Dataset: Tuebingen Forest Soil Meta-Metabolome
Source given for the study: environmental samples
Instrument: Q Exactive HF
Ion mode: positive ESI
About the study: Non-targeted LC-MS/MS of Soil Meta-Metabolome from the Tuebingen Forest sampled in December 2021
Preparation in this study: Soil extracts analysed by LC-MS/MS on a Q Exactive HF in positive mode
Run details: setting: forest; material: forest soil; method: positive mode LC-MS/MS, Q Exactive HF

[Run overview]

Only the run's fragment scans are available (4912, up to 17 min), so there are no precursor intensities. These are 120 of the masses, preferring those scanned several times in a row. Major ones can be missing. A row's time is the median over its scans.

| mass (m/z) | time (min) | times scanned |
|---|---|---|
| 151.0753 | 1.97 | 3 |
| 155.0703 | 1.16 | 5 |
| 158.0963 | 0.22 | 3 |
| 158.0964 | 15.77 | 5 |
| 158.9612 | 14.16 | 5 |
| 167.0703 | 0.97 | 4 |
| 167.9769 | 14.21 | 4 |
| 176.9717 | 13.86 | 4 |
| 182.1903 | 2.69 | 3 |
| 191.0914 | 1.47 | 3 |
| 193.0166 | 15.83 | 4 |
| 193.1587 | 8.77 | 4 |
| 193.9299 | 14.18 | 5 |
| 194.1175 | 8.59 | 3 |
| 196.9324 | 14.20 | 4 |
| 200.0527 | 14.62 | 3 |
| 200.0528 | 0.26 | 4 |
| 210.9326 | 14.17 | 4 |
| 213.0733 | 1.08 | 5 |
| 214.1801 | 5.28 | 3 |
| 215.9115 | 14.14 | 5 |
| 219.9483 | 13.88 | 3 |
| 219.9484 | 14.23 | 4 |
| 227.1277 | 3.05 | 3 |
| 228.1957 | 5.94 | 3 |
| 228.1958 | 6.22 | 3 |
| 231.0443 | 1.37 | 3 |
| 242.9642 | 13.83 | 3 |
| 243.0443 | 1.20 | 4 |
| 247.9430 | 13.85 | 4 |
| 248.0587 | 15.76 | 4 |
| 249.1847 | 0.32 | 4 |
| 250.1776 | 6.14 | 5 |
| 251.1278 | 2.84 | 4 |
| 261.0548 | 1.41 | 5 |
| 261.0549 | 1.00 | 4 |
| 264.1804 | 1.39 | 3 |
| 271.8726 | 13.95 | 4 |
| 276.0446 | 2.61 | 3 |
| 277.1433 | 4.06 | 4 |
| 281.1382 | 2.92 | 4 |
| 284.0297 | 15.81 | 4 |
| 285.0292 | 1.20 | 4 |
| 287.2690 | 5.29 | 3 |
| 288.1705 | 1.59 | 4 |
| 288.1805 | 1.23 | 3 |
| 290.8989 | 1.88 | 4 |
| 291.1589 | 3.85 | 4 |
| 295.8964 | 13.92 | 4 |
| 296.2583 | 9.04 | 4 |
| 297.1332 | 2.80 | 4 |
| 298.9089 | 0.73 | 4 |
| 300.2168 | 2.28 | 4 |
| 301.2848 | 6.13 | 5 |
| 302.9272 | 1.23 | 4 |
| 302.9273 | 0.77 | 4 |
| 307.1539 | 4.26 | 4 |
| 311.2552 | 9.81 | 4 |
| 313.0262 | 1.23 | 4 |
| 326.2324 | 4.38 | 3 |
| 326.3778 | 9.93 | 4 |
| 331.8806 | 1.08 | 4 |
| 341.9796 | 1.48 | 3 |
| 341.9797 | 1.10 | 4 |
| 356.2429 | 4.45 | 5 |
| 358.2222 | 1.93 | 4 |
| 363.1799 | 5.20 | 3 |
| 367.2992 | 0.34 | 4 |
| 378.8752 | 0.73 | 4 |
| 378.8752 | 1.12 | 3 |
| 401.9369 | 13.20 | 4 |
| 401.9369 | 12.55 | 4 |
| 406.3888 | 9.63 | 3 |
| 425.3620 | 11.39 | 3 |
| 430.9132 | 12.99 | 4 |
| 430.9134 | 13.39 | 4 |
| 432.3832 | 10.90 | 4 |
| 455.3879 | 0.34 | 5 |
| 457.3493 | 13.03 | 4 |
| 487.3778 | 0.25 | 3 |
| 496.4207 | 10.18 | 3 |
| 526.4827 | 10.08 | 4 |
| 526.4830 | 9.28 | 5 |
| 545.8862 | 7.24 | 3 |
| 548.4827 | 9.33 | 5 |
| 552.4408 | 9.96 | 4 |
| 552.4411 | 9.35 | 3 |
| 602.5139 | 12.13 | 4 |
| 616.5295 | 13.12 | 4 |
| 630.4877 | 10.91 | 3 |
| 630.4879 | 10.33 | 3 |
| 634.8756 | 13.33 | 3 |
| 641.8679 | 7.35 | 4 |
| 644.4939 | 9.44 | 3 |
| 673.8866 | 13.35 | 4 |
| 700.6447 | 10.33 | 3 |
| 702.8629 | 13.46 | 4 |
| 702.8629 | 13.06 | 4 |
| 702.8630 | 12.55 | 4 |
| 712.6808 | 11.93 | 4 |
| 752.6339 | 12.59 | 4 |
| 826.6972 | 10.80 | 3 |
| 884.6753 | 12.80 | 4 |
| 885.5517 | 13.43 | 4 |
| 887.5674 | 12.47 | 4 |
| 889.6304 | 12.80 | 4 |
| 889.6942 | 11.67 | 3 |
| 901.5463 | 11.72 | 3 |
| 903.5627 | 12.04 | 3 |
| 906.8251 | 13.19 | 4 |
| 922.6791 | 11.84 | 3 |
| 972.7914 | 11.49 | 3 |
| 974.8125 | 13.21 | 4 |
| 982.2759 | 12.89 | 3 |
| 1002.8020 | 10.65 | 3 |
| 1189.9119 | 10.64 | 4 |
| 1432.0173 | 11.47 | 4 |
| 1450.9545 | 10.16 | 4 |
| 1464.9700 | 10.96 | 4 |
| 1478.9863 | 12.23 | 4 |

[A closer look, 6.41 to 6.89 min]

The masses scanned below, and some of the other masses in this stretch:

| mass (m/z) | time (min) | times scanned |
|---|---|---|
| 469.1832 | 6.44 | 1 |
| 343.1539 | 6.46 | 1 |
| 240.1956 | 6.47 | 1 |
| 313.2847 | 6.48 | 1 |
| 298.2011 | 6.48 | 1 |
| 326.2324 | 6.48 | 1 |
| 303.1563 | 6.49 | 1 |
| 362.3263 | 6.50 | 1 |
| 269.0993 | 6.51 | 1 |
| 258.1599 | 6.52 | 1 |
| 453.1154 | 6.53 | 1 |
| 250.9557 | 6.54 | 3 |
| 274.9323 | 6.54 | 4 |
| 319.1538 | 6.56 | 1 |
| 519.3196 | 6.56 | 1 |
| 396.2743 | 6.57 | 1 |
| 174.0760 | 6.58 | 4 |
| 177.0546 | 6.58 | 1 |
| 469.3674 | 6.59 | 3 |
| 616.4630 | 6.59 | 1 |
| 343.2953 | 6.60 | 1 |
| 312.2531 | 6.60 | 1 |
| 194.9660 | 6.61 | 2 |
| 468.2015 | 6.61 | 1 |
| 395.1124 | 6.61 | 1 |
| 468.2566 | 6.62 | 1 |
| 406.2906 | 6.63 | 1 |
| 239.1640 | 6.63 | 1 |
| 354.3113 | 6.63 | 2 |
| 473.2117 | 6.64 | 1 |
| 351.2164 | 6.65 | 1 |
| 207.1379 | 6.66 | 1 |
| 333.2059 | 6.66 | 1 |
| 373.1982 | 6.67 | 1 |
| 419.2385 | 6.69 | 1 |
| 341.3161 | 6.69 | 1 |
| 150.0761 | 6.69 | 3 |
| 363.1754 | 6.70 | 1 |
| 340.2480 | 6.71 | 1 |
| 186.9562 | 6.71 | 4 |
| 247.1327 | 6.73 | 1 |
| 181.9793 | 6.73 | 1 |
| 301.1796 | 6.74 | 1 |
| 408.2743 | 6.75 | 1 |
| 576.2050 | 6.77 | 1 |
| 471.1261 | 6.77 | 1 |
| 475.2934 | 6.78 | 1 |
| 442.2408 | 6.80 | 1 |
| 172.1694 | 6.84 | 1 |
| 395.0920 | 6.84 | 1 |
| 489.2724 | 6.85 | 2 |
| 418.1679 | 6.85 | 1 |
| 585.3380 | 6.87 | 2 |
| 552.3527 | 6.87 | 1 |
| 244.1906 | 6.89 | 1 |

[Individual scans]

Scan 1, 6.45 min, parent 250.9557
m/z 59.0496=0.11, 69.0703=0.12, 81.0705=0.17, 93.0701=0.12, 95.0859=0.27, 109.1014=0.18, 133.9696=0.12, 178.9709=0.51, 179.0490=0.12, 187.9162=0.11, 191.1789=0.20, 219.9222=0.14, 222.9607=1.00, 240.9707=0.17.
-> Neutral losses: CO to 222.9607. No formula scored well. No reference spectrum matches.

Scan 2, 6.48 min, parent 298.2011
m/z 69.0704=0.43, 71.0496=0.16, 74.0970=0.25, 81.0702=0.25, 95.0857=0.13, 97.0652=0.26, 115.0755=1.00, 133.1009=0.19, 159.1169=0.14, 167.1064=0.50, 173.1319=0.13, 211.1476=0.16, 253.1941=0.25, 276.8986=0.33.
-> The ion is C16H28NO4+. Confidence 1.00.
Fragment ions:
- 69.0704 C5H9+
- 71.0496 C4H7O+
- 81.0702 C6H9+
- 95.0857 C7H11+
- 97.0652 C6H9O+
- 115.0755 C6H11O2+ (loss of C10H17NO2)
- 159.1169 C12H15+
- 167.1064 C10H15O2+ (loss of C6H13NO2)
- 173.1319 C13H17+

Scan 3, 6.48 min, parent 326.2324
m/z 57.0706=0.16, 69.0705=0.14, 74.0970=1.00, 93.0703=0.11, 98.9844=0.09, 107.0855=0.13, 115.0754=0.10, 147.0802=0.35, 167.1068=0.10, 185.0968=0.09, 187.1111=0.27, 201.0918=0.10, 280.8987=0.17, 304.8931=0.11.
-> The ion is C18H32NO4+. Confidence 0.98.
Fragment ions:
- 57.0706 C4H9+
- 69.0705 C5H9+
- 93.0703 C7H9+
- 107.0855 C8H11+
- 115.0754 C6H11O2+
- 147.0802 C10H11O+
- 167.1068 C10H15O2+ (loss of C8H17NO2)

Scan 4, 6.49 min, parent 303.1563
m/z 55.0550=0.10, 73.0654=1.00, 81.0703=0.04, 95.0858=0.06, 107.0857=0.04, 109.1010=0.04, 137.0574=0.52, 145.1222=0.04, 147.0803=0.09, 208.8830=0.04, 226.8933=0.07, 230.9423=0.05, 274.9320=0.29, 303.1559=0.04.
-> C16H24NaO4+; most likely C16H24O4 as [M+Na]+. No structure assigned. Another ion of the same compound would help confirm this. Confidence 0.80.
Fragment ions:
- 55.0550 C4H7+
- 73.0654 C4H9O+
- 81.0703 C6H9+
- 95.0858 C7H11+
- 107.0857 C8H11+ (loss of C8H13NaO4)
- 109.1010 C8H13+ (loss of C8H11NaO4)
- 137.0574 C6H10NaO2+ (loss of C10H14O2)
- 145.1222 C8H17O2+ (loss of C8H7NaO2)
- 147.0803 C10H11O+ (loss of C6H13NaO3)
- 303.1559 C16H24NaO4+ (precursor)

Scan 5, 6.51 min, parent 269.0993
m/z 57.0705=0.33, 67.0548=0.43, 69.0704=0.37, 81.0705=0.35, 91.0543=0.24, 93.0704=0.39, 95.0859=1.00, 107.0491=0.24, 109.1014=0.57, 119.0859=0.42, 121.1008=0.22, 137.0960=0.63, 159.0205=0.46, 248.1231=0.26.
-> Tentatively 2,4-Diethyl-thioxanthen-9-one, CCc1cc(CC)c2sc3ccccc3c(=O)c2c1 or a related isomer (C17H16OS, [M+H]+). This spectrum alone may not be enough to confirm it. Confidence 0.54.
Structure candidates for C17H16OS [M+H]+, most likely first:
- 2,4-Diethyl-thioxanthen-9-one, CCc1cc(CC)c2sc3ccccc3c(=O)c2c1 (0.26)
- something else (0.74)
Fragment ions:
- 57.0705 C4H9+
- 67.0548 C5H7+
- 69.0704 C5H9+
- 81.0705 C6H9+ (loss of C11H8OS)
- 91.0543 C7H7+ (loss of C10H10OS)
- 93.0704 C7H9+ (loss of C10H8OS)
- 95.0859 C7H11+ (loss of C10H6OS)
- 107.0491 C7H7O+ (loss of C10H10S)
- 119.0859 C9H11+ (loss of C8H6OS)
- 137.0960 C9H13O+ (loss of C8H4S)

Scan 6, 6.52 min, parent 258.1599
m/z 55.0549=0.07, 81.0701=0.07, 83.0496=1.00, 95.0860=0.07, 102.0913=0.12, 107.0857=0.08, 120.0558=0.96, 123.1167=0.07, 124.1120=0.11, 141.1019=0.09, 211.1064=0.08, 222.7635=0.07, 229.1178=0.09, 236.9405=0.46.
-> Low-mass fragments fit 124.1120 C8H14N+, 123.1167 C9H15+, 120.0558 C6H6N3+, 107.0857 C8H11+, 102.0913 C5H12NO+, 95.0860 C7H11+, 83.0496 C5H7O+, 81.0701 C6H9+. No formula scored well. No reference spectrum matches.

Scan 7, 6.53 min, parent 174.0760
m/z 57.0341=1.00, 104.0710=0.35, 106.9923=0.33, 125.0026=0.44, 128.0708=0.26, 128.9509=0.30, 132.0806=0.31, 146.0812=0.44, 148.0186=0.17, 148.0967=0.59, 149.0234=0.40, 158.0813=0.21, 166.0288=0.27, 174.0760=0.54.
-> Best ion formula, uncertain: C7H12NO4+.

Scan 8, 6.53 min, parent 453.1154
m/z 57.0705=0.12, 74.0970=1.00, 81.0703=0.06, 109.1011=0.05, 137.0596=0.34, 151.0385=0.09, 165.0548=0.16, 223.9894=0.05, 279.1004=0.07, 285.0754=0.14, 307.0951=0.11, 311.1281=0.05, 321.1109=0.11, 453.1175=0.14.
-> Low-mass fragments fit 109.1011 C8H13+, 81.0703 C6H9+, 74.0970 C4H12N+. No formula scored well. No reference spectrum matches.

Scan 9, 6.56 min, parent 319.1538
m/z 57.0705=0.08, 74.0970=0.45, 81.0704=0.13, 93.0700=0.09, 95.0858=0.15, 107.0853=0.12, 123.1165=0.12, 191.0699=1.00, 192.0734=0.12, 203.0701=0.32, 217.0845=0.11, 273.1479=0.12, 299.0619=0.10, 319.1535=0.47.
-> Best ion formula, uncertain: C18H23O5+. This spectrum alone may not be enough to confirm it. Confidence 0.65.
Fragment ions:
- 57.0705 C4H9+
- 81.0704 C6H9+
- 93.0700 C7H9+
- 95.0858 C7H11+
- 107.0853 C8H11+
- 123.1165 C9H15+ (loss of C9H8O5)
- 191.0699 C11H11O3+ (loss of C7H12O2)
- 203.0701 C12H11O3+ (loss of C6H12O2)
- 319.1535 C18H23O5+ (precursor)

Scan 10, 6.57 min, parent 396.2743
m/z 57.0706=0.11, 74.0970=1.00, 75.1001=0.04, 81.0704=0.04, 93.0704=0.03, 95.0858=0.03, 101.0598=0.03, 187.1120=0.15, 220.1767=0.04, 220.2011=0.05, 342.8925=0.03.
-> The ion is C22H38NO5+. Confidence 0.99.
Fragment ions:
- 57.0706 C4H9+
- 187.1120 C13H15O+

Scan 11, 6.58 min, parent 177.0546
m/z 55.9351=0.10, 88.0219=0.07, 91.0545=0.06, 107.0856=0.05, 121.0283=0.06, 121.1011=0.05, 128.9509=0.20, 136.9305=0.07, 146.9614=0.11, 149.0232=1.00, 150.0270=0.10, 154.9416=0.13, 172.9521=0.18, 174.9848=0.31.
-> C10H9O3+; most likely C10H8O3 as [M+H]+. No structure assigned. Some main peaks are unassigned, so the spectrum may be mixed.

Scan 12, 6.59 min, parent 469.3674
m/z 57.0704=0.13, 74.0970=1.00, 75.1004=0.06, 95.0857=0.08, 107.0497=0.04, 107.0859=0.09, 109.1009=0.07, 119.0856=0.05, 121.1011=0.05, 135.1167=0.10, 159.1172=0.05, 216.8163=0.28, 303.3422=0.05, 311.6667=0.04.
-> Low-mass fragments fit 135.1167 C10H15+, 119.0856 C9H11+, 107.0859 C8H11+, 95.0857 C7H11+, 74.0970 C4H12N+, 57.0704 C4H9+. No formula scored well. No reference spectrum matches.

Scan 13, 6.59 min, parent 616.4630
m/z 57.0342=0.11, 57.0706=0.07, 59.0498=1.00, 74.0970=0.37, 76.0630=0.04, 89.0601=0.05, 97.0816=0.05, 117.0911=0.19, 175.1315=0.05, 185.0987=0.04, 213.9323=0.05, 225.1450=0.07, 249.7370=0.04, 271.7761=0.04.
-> The ion is C30H66NO11+. Confidence 0.97.
Fragment ions:
- 57.0342 C3H5O+
- 57.0706 C4H9+
- 59.0498 C3H7O+
- 89.0601 C4H9O2+
- 117.0911 C6H13O2+

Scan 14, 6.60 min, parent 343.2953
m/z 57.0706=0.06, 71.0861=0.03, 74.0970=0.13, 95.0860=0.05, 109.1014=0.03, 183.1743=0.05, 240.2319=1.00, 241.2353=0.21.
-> The ion is C19H39N2O3+. Confidence 1.00.
Fragment ions:
- 57.0706 C4H9+
- 74.0970 C4H12N+
- 95.0860 C7H11+
- 183.1743 C12H23O+ (loss of C7H16N2O2)
- 240.2319 C15H30NO+ (loss of C4H9NO2)

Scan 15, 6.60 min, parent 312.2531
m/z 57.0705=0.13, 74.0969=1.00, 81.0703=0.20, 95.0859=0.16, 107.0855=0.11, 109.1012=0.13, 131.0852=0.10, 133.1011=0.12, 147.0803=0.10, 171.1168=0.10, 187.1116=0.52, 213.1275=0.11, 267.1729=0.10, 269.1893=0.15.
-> Best ion formula, uncertain: C18H34NO3+. Confidence 0.78.
Fragment ions:
- 57.0705 C4H9+
- 81.0703 C6H9+
- 95.0859 C7H11+
- 107.0855 C8H11+
- 109.1012 C8H13+
- 131.0852 C10H11+
- 147.0803 C10H11O+
- 171.1168 C13H15+

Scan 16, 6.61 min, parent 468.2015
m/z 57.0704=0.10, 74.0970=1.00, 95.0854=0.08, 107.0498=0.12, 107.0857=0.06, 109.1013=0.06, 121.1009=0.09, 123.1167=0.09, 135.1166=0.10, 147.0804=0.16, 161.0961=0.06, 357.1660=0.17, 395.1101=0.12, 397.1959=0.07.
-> Formula candidates: C26H30NO7+, score 0.81. If right, neutral C26H29NO7, [M+H]+. If C26H30NO7+: assigned ions: 161.0961 C11H13O+, 147.0804 C10H11O+, 135.1166 C10H15+, 123.1167 C9H15+, 109.1013 C8H13+, 107.0857 C8H11+, 107.0498 C7H7O+, 95.0854 C7H11+, 74.0970 C4H12N+, 57.0704 C4H9+. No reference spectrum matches.

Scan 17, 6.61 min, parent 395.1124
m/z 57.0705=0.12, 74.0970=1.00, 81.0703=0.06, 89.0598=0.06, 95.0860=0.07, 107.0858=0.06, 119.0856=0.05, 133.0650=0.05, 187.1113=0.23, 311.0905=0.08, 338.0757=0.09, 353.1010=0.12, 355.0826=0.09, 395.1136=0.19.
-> Low-mass fragments fit 119.0856 C9H11+, 107.0858 C8H11+, 95.0860 C7H11+, 89.0598 C4H9O2+, 81.0703 C6H9+, 74.0970 C4H12N+. No formula scored well. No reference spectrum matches.

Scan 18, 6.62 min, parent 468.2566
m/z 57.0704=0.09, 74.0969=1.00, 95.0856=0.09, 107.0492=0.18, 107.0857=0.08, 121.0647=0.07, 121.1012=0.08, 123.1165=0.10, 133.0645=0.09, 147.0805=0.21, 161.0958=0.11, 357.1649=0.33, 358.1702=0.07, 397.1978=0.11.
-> Best ion formula, uncertain: C22H39NNaO8+. Another ion of the same compound would help confirm this. Confidence 0.77.
Fragment ions:
- 57.0704 C4H9+
- 74.0969 C4H12N+
- 95.0856 C7H11+
- 107.0492 C7H7O+
- 107.0857 C8H11+
- 121.0647 C8H9O+
- 123.1165 C9H15+
- 133.0645 C9H9O+
- 147.0805 C10H11O+
- 161.0958 C11H13O+

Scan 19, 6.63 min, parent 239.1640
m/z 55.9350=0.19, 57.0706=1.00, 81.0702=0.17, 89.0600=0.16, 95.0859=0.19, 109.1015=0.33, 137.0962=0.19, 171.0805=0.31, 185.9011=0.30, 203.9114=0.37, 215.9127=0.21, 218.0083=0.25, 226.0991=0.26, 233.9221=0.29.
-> The ion is C14H23O3+. Some main peaks are unassigned, so the spectrum may be mixed.

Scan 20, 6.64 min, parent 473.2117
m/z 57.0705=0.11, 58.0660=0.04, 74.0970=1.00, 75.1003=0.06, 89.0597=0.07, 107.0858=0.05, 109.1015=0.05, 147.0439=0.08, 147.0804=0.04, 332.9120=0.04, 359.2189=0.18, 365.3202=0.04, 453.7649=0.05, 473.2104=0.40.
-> Low-mass fragments fit 109.1015 C8H13+, 107.0858 C8H11+, 89.0597 C4H9O2+, 74.0970 C4H12N+. No formula scored well. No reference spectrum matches.

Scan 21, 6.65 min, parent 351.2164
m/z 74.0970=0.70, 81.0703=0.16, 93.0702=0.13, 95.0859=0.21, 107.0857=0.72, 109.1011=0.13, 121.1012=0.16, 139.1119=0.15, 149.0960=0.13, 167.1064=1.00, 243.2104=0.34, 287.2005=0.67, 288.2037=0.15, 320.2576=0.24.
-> C20H31O5+; most likely C20H30O5 as [M+H]+. No structure assigned. Confidence 0.89.
Fragment ions:
- 81.0703 C6H9+
- 93.0702 C7H9+
- 95.0859 C7H11+
- 107.0857 C8H11+
- 109.1011 C8H13+
- 139.1119 C9H15O+
- 149.0960 C10H13O+
- 167.1064 C10H15O2+ (loss of C10H16O3)
- 243.2104 C18H27+ (loss of C2H4O5)
- 287.2005 C19H27O2+ (loss of CH2O2 + H2O)

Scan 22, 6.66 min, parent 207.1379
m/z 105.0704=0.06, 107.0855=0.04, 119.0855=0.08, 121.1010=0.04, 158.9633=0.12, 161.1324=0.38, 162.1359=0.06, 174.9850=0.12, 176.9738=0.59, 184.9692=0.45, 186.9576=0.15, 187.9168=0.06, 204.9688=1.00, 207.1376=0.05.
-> Best ion formula, uncertain: C13H19O2+. Some main peaks are unassigned, so the spectrum may be mixed.

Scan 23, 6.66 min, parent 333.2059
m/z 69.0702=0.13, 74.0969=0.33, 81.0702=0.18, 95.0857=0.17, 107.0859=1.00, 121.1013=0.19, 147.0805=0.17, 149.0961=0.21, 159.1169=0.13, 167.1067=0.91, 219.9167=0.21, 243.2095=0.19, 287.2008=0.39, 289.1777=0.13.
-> The ion is C20H29O4+. Confidence 1.00.
Fragment ions:
- 69.0702 C5H9+
- 81.0702 C6H9+
- 95.0857 C7H11+
- 107.0859 C8H11+
- 147.0805 C10H11O+ (loss of C10H18O3)
- 149.0961 C10H13O+ (loss of C10H16O3)
- 159.1169 C12H15+ (loss of C8H14O4)
- 167.1067 C10H15O2+ (loss of C10H14O2)
- 287.2008 C19H27O2+ (loss of CH2O2)

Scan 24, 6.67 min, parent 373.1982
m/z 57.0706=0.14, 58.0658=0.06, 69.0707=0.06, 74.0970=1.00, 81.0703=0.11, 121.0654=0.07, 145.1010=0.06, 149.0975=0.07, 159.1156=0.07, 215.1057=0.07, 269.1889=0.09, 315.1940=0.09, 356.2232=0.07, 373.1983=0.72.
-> Elutes with scan 21, and together they fit one molecule, C20H30O5, as [M+H]+ there and [M+Na]+ here. The ion is then C20H30NaO5+.

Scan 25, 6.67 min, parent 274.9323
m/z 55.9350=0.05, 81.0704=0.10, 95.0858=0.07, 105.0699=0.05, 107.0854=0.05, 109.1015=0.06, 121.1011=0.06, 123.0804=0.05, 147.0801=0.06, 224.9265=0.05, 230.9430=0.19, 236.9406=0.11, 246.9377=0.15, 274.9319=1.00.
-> Neutral losses: CO to 246.9377, CO2 to 230.9430. No formula scored well. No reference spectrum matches.

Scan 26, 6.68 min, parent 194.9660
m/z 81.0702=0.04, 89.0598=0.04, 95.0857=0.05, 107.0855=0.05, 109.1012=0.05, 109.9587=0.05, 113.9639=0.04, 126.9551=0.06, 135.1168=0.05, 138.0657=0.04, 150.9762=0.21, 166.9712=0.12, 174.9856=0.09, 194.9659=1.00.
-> Neutral losses: CO to 166.9712, CO2 to 150.9762. No formula scored well. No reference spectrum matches.

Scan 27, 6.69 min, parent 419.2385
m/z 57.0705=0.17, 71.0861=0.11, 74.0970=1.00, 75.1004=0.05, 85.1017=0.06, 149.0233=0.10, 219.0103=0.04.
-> Best ion formula, uncertain: C22H36NaO6+. Some main peaks are unassigned, so the spectrum may be mixed.

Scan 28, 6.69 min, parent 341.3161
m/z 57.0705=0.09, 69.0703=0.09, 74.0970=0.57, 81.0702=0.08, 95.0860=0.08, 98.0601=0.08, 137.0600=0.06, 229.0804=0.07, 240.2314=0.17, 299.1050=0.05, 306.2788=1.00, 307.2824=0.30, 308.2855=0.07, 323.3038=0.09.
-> Tentatively the lipid FA 18:1;O amide of ethylenediamine (C20H40N2O2, [M+H]+). Confidence 0.59.
Fragment ions:
- 57.0705 C4H9+
- 69.0703 C5H9+
- 74.0970 C4H12N+
- 81.0702 C6H9+
- 95.0860 C7H11+
- 98.0601 C5H8NO+
- 137.0600 C8H9O2+
- 306.2788 C20H36NO+ (loss of H2O + NH3)

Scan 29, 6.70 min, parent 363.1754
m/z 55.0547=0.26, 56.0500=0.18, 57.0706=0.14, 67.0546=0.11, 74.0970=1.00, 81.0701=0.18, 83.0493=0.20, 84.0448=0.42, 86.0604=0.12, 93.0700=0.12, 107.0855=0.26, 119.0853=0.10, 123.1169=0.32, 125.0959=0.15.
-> Low-mass fragments fit 125.0959 C8H13O+, 123.1169 C9H15+, 119.0853 C9H11+, 107.0855 C8H11+, 93.0700 C7H9+, 86.0604 C4H8NO+, 84.0448 C4H6NO+, 83.0493 C5H7O+, 81.0701 C6H9+, 74.0970 C4H12N+, 67.0546 C5H7+, 56.0500 C3H6N+, 55.0547 C4H7+. Formula candidates: C15H27N2O8+, score 0.29. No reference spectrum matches.

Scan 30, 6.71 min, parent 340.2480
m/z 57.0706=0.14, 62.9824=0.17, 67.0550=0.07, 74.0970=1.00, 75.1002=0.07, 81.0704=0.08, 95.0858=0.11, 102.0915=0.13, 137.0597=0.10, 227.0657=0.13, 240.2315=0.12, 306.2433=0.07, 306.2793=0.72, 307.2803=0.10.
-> Best ion formula, uncertain: C19H34NO4+. Confidence 0.86.
Fragment ions:
- 57.0706 C4H9+
- 67.0550 C5H7+
- 74.0970 C4H12N+
- 81.0704 C6H9+
- 95.0858 C7H11+
- 102.0915 C5H12NO+
- 137.0597 C8H9O2+

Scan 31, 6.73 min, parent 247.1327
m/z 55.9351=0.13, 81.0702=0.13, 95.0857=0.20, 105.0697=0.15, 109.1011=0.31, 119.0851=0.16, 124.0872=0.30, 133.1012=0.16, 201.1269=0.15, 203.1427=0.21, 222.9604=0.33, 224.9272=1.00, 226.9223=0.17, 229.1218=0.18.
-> The ion is C15H19O3+.

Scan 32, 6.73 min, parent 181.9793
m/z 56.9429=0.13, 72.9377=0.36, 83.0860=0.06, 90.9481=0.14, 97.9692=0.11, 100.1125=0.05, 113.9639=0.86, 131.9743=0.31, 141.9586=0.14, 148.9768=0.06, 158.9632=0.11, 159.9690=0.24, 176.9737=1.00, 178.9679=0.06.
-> Reads as inorganic or metal-containing ion. Confidence 0.80.

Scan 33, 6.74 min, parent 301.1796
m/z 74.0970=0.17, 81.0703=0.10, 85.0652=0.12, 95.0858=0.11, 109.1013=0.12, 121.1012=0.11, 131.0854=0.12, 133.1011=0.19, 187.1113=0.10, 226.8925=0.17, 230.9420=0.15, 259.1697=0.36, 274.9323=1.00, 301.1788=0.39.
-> The ion is C19H25O3+.

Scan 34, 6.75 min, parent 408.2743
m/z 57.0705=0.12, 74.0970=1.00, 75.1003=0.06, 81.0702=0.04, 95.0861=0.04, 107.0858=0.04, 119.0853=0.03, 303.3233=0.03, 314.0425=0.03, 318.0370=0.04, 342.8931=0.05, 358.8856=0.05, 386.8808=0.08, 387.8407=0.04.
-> Formula candidates: C23H38NO5+, score 0.64. If C23H38NO5+: peaks explained: 107.0858 C8H11+, 81.0702 C6H9+, 74.0970 C4H12N+, 57.0705 C4H9+. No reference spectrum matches.

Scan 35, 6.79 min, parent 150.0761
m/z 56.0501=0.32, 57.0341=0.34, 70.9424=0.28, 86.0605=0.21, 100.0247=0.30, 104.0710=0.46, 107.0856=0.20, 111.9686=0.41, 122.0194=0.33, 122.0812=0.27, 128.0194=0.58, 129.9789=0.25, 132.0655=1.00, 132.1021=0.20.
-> C5H12NO4+; most likely C5H11NO4 as [M+H]+. No structure assigned. Some main peaks are unassigned, so the spectrum may be mixed.

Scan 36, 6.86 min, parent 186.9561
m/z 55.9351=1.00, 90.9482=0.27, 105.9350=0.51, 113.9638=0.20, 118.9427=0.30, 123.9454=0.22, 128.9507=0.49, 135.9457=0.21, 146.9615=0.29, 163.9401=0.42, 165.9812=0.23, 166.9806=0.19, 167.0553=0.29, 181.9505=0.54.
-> Reads as inorganic or metal-containing ion. Confidence 0.80.

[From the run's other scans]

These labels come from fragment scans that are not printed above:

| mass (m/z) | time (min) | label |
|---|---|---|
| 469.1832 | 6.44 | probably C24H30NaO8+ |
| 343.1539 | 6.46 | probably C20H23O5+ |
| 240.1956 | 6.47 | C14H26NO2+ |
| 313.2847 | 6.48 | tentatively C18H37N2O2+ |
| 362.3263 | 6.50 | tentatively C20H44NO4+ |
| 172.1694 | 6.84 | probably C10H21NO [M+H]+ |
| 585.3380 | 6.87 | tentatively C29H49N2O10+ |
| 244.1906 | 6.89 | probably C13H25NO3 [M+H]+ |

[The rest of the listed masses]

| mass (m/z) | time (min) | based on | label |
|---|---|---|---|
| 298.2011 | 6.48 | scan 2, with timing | probably [M+NH4]+ of the molecule that gives 303.1563 (C16H24O4) |
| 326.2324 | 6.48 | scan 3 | C18H32NO4+ |
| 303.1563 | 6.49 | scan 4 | probably C16H24O4 [M+Na]+ |
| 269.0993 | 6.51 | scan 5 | tentatively 2,4-Diethyl-thioxanthen-9-one or an isomer, C17H16OS [M+H]+, usually a lab contaminant |
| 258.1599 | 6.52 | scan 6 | unknown |
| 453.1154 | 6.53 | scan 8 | unknown |
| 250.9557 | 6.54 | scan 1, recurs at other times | unknown (perhaps background, or a peak's tail) |
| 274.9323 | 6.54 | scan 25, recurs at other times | unknown (perhaps background, or a peak's tail) |
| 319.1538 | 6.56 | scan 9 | tentatively C18H23O5+ |
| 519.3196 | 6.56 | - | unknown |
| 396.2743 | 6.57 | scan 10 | C22H38NO5+ |
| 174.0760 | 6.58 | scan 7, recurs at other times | tentatively C7H12NO4+ (perhaps background, or a peak's tail) |
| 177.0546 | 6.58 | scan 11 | probably C10H8O3 [M+H]+ (the spectrum may be mixed) |
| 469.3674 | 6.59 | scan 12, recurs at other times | unknown (perhaps background, or a peak's tail) |
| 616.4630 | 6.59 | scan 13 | C30H66NO11+ |
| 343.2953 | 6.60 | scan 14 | C19H39N2O3+ |
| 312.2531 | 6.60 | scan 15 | tentatively C18H34NO3+ |
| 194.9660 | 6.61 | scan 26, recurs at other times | unknown (perhaps background, or a peak's tail) |
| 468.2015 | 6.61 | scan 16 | unknown |
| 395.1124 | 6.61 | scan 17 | unknown |
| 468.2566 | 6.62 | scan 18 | tentatively C22H39NNaO8+ |
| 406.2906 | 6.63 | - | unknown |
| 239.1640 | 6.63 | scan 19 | probably C14H23O3+ (the spectrum may be mixed) |
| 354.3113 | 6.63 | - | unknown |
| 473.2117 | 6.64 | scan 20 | unknown |
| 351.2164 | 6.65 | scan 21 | probably C20H30O5 [M+H]+ |
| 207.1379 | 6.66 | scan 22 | tentatively C13H19O2+ (the spectrum may be mixed) |
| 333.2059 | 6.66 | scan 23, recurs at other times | C20H29O4+ (perhaps background, or a peak's tail) |
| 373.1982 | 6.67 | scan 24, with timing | probably [M+Na]+ of the molecule that gives 351.2164 (C20H30O5) |
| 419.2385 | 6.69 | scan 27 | tentatively C22H36NaO6+ (the spectrum may be mixed) |
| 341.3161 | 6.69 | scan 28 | tentatively FA 18:1;O amide of ethylenediamine, C20H40N2O2 [M+H]+ |
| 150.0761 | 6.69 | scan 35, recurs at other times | probably C5H11NO4 [M+H]+ (the spectrum may be mixed) (perhaps background, or a peak's tail) |
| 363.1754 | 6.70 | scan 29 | unknown |
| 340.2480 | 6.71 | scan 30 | tentatively C19H34NO4+ |
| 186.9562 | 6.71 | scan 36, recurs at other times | probably an inorganic or metal-containing ion (perhaps background, or a peak's tail) |
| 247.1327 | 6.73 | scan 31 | probably C15H19O3+ |
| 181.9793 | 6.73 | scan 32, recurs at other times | probably an inorganic or metal-containing ion (perhaps background, or a peak's tail) |
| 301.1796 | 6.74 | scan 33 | probably C19H25O3+ |
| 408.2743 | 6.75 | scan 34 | unknown |
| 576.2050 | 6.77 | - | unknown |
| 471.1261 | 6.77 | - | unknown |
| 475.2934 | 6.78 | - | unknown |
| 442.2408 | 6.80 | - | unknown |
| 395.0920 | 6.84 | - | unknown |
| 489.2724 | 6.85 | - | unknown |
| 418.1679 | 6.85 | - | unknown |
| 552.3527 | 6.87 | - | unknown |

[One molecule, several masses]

- At 6.49 min, 2 masses probably come from one molecule, C16H24O4: 303.1563 [M+Na]+ and 298.2011 [M+NH4]+.
- At 6.65 min, 2 masses probably come from one molecule, C20H30O5: 351.2164 [M+H]+ and 373.1982 [M+Na]+.